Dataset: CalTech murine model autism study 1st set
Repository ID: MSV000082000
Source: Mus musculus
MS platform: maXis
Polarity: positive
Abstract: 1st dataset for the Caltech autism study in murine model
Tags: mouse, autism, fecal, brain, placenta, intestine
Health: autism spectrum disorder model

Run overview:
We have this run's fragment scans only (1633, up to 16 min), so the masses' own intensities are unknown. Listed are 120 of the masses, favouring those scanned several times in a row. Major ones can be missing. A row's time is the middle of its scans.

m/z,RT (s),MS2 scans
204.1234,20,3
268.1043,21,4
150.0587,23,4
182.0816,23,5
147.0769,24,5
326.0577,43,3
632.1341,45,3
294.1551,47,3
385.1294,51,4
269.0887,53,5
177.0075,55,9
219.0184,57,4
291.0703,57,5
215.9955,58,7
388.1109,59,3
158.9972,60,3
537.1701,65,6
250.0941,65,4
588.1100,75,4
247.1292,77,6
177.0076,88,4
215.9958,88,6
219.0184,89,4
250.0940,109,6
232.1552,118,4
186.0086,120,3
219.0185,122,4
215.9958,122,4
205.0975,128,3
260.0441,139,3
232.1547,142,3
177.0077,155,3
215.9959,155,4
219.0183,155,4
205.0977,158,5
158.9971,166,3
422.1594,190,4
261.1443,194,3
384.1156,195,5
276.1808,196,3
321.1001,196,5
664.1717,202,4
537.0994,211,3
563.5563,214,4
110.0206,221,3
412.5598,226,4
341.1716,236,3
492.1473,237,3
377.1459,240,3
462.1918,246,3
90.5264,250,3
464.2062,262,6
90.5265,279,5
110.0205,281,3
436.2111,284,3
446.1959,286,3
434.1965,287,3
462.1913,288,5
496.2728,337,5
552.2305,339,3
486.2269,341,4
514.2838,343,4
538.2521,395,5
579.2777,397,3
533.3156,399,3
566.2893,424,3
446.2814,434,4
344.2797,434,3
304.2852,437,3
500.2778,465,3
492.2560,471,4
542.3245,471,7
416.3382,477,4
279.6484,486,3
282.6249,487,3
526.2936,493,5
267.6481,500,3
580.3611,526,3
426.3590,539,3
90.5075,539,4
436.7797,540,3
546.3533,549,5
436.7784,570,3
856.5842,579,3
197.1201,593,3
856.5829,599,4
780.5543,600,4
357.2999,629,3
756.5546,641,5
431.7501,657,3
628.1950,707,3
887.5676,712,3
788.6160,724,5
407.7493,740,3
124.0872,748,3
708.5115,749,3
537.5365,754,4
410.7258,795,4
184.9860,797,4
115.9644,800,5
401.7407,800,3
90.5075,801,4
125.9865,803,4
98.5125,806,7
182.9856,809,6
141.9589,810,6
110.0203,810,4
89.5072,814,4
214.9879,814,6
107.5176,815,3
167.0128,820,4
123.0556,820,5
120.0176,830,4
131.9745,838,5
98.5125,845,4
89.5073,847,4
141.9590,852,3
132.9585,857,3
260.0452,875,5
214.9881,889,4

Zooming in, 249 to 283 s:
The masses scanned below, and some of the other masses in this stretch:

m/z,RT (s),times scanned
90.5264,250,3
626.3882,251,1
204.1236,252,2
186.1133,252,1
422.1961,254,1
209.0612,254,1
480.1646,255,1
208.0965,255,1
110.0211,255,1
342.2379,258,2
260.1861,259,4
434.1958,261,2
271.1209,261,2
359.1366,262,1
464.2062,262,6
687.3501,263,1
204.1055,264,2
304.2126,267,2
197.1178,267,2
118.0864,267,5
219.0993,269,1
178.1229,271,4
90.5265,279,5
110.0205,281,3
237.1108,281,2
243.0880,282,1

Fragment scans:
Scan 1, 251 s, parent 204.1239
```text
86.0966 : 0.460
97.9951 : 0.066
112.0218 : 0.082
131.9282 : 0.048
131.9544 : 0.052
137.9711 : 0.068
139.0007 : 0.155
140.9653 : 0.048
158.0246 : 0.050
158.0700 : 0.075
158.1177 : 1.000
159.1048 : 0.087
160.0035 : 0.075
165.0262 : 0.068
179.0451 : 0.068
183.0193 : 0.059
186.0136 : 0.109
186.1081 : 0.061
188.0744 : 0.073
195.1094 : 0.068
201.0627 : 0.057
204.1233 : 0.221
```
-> Fragment formulas: 158.1177 C8H16NO2+, 86.0966 C5H12N+. Composition C9H18NO4+; not identified further. (p = 0.95)

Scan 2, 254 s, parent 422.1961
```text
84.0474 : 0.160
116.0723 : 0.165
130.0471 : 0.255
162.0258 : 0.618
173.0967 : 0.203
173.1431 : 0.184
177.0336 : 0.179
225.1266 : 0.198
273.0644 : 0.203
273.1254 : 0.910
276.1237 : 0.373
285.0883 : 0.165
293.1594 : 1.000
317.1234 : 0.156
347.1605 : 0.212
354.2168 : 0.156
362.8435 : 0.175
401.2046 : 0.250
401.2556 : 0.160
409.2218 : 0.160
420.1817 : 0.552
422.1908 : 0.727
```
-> No formula scored well. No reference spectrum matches.

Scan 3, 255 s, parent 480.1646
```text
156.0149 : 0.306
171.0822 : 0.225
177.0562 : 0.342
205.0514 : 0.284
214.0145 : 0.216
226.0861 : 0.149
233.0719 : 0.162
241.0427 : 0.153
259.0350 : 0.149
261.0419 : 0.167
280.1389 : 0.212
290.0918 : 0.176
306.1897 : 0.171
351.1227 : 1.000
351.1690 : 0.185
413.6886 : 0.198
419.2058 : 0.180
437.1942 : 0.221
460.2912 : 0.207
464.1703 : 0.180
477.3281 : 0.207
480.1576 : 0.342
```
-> Precursor loses C5H7NO3 to 351.1227. No formula scored well. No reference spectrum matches.

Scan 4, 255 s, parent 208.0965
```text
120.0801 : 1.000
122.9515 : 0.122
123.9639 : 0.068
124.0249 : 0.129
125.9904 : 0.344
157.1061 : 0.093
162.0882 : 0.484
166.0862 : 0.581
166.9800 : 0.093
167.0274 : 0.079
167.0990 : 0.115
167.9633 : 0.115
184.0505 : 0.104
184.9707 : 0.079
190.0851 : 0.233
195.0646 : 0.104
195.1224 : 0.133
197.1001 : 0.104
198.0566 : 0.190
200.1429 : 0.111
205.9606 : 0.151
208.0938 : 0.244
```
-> Precursor loses H2O to 190.0851, C2H2O to 166.0862. Ion C11H14NO3+, likely [M+H]+ of C11H13NO3; structure open.

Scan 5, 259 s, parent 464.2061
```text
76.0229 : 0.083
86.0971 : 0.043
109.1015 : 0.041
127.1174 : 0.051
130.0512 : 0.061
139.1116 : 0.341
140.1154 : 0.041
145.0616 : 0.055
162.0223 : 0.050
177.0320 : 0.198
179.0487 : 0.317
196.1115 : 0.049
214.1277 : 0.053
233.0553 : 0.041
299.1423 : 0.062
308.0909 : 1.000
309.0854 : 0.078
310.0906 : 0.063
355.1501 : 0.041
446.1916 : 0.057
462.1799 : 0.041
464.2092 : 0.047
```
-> Peaks explained: 308.0909 C10H18N3O6S+, 139.1116 C9H15O+. Likely 4-hydroxynonenal glutathione, CCCCCC(O)C(CC=O)SCC(NC(=O)CCC(N)C(=O)O)C(=O)NCC(=O)O or a close isomer (C19H33N3O8S, [M+H]+). (p = 0.79)

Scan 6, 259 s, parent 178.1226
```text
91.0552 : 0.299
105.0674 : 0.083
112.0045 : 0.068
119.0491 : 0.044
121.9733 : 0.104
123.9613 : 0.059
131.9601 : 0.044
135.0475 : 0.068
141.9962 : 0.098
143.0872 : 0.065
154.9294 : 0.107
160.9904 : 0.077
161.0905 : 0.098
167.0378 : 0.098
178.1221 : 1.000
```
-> Precursor loses C3H9N to 119.0491. Composition C11H16NO+; not identified further.

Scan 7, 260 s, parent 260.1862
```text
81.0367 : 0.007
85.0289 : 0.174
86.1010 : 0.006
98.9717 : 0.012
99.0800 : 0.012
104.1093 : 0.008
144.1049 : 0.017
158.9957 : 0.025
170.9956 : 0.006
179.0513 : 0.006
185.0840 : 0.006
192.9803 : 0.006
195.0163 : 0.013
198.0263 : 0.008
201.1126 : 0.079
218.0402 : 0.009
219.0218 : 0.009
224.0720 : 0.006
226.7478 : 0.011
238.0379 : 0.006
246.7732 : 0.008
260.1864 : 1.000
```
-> Peaks explained: 201.1126 C10H17O4+, 99.0800 C6H11O+, 85.0289 C4H5O2+. Composition C13H26NO4+; not identified further. (p = 0.98)

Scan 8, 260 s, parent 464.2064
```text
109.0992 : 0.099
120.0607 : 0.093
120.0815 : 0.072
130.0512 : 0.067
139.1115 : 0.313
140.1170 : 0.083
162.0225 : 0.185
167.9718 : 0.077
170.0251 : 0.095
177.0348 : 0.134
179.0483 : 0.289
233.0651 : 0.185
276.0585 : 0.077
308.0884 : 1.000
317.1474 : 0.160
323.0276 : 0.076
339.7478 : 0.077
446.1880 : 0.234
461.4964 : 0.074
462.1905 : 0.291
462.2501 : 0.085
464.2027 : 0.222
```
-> Assigned ions: 317.1474 C17H21N2O4+, 308.0884 C10H18N3O6S+, 233.0651 C9H13O7+, 170.0251 C7H8NO2S+, 162.0225 C5H8NO3S+, 139.1115 C9H15O+. Ion formula probably C19H34N3O8S+. (p = 0.58).
Possible structures for C19H33N3O8S [M+H]+ (probability):
  GSHNA, CCCCCC1OC(O)CC1SCC(NC(=O)CCC(N)C(=O)O)C(=O)NCC(=O)O (0.39)
  4-hydroxynonenal glutathione, CCCCCC(O)C(CC=O)SCC(NC(=O)CCC(N)C(=O)O)C(=O)NCC(=O)O (0.08)
  not listed (0.53)

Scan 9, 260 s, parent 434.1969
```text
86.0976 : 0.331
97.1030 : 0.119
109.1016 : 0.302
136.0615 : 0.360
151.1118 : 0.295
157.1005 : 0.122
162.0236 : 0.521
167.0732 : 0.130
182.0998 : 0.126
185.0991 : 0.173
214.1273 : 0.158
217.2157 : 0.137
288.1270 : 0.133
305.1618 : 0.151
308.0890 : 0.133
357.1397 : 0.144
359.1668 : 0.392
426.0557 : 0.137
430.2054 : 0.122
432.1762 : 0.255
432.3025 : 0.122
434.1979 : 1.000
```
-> By mass alone: 157.1005 C12H13+, 151.1118 C10H15O+, 109.1016 C8H13+. No formula scored well. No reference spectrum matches.

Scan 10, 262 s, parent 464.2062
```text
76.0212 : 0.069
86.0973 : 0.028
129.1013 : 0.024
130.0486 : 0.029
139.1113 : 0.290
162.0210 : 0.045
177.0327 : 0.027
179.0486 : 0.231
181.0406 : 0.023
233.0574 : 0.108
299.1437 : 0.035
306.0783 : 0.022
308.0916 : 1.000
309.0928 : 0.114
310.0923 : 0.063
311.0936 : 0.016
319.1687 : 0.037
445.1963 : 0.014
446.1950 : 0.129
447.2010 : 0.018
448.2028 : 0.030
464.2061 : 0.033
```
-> Precursor loses H2O to 446.1950. Likely 4-hydroxynonenal glutathione, CCCCCC(O)C(CC=O)SCC(NC(=O)CCC(N)C(=O)O)C(=O)NCC(=O)O or a close isomer (C19H33N3O8S, [M+H]+). (p = 0.82) Likely class: Carboxylic acids and derivatives.

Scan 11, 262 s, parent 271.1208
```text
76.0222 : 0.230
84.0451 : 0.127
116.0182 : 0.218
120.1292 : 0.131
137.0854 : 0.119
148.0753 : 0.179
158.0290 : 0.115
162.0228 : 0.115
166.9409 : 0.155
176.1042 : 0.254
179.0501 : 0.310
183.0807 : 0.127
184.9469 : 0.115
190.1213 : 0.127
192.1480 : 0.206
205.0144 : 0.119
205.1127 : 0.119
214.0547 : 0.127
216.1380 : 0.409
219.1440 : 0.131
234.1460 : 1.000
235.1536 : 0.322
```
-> By mass alone: 84.0451 C4H6NO+. No formula scored well. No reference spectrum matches.

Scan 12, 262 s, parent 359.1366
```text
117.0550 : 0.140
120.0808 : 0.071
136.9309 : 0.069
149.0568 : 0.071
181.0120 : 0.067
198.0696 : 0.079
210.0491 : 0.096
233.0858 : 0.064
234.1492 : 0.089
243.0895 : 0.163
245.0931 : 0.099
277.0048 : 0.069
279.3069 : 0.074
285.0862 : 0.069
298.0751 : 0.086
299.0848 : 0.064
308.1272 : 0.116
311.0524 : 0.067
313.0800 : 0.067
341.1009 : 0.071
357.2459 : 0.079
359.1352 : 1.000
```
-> By mass alone: 120.0808 C8H10N+, 117.0550 C5H9O3+. Possible markers: 120.0808 (phenylalanine immonium). No formula scored well. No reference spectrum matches.

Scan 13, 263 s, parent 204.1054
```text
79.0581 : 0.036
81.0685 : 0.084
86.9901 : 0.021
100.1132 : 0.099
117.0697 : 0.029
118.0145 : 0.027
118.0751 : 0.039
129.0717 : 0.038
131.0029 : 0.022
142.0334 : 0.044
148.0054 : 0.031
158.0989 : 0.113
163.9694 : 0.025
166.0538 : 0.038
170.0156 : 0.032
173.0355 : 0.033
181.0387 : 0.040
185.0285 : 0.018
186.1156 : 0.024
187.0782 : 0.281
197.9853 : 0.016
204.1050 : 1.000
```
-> Precursor loses NH3 to 187.0782, CH2O2 to 158.0989. Assigned product ions: 187.0782 C9H15O2S+, 158.0989 C8H16NS+, 129.0717 C7H13S+, 81.0685 C6H9+. Ion formula probably C9H18NO2S+. (p = 0.65)

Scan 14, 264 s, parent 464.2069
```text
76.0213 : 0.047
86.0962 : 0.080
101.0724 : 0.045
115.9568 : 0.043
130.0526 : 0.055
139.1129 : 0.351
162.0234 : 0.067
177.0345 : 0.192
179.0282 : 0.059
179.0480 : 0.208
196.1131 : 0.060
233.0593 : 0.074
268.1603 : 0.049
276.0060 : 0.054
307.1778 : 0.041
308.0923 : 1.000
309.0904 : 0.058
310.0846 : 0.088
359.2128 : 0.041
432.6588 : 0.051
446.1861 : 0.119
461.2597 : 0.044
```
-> Tentatively 4-hydroxynonenal glutathione, CCCCCC(O)C(CC=O)SCC(NC(=O)CCC(N)C(=O)O)C(=O)NCC(=O)O or a related isomer (C19H33N3O8S, [M+H]+). (p = 0.64).
Possible structures for C19H33N3O8S [M+H]+ (probability):
  4-hydroxynonenal glutathione, CCCCCC(O)C(CC=O)SCC(NC(=O)CCC(N)C(=O)O)C(=O)NCC(=O)O (0.45)
  GSHNA, CCCCCC1OC(O)CC1SCC(NC(=O)CCC(N)C(=O)O)C(=O)NCC(=O)O (0.14)
  not listed (0.41)

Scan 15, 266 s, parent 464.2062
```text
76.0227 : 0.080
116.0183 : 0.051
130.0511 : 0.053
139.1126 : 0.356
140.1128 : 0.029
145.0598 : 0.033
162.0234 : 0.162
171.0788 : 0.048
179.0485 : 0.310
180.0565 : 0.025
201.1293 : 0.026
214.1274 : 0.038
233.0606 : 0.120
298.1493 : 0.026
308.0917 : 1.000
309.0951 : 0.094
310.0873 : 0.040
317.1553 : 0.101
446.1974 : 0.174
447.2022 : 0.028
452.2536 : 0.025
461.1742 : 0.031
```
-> Likely 4-hydroxynonenal glutathione, CCCCCC(O)C(CC=O)SCC(NC(=O)CCC(N)C(=O)O)C(=O)NCC(=O)O or a close isomer (C19H33N3O8S, [M+H]+). (p = 0.81)

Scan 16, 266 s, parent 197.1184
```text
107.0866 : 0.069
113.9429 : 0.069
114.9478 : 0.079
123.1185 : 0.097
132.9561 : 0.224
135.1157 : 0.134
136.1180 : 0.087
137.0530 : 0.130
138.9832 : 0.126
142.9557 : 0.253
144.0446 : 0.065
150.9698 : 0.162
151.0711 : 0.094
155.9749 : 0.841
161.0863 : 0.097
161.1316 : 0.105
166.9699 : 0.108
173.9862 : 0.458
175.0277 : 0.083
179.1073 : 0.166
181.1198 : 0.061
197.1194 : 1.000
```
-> Precursor loses H2O to 179.1073, C2H2O3 to 123.1185. No formula scored well. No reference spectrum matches.

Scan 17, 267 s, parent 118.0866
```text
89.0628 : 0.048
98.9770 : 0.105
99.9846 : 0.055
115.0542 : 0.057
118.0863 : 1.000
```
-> Ion formula probably C5H12NO2+.

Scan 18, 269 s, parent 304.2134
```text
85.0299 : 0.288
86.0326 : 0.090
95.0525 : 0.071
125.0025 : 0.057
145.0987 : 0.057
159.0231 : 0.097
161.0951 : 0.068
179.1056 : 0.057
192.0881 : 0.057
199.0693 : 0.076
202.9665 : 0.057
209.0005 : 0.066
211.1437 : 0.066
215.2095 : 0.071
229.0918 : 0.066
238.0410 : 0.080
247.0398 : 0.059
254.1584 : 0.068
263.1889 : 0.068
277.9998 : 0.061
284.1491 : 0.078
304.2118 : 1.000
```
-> Ion formula probably C15H30NO5+. A better scan would help confirm this.

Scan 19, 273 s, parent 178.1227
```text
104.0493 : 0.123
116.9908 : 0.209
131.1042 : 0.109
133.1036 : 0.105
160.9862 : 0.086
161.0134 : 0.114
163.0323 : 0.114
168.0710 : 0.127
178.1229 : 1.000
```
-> Ion formula probably C11H16NO+. A better scan would help confirm this.

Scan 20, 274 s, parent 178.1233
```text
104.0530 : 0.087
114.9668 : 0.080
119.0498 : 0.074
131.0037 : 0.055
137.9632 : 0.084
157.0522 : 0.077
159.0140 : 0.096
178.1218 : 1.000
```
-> Precursor loses C3H9N to 119.0498. Ion formula probably C11H16NO+. A better scan would help confirm this.

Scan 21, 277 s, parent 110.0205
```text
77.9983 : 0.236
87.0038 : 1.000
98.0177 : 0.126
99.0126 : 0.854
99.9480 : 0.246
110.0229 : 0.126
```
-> Reads as inorganic or metal-containing ion. A better scan would help confirm this. (p = 0.88)

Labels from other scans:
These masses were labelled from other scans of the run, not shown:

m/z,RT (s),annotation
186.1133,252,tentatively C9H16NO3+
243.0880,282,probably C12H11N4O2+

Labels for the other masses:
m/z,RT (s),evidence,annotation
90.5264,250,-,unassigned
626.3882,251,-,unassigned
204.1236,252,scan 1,C9H18NO4+
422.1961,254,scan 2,unassigned
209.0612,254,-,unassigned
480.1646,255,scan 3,unassigned
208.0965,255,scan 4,probably C11H13NO3 [M+H]+
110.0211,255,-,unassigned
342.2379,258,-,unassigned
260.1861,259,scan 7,C13H26NO4+
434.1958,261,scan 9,unassigned
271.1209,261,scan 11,unassigned
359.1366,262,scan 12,unassigned
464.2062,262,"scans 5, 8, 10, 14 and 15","likely 4-hydroxynonenal glutathione or an isomer, C19H33N3O8S [M+H]+"
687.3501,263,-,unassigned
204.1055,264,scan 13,tentatively C9H18NO2S+
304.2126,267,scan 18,tentatively C15H30NO5+
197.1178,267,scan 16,unassigned
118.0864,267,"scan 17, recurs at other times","tentatively C5H12NO2+ (perhaps background, or a peak's tail)"
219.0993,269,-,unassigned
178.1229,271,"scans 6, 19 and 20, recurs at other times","probably C11H16NO+ (perhaps background, or a peak's tail)"
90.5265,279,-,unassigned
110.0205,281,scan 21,probably an inorganic or metal-containing ion
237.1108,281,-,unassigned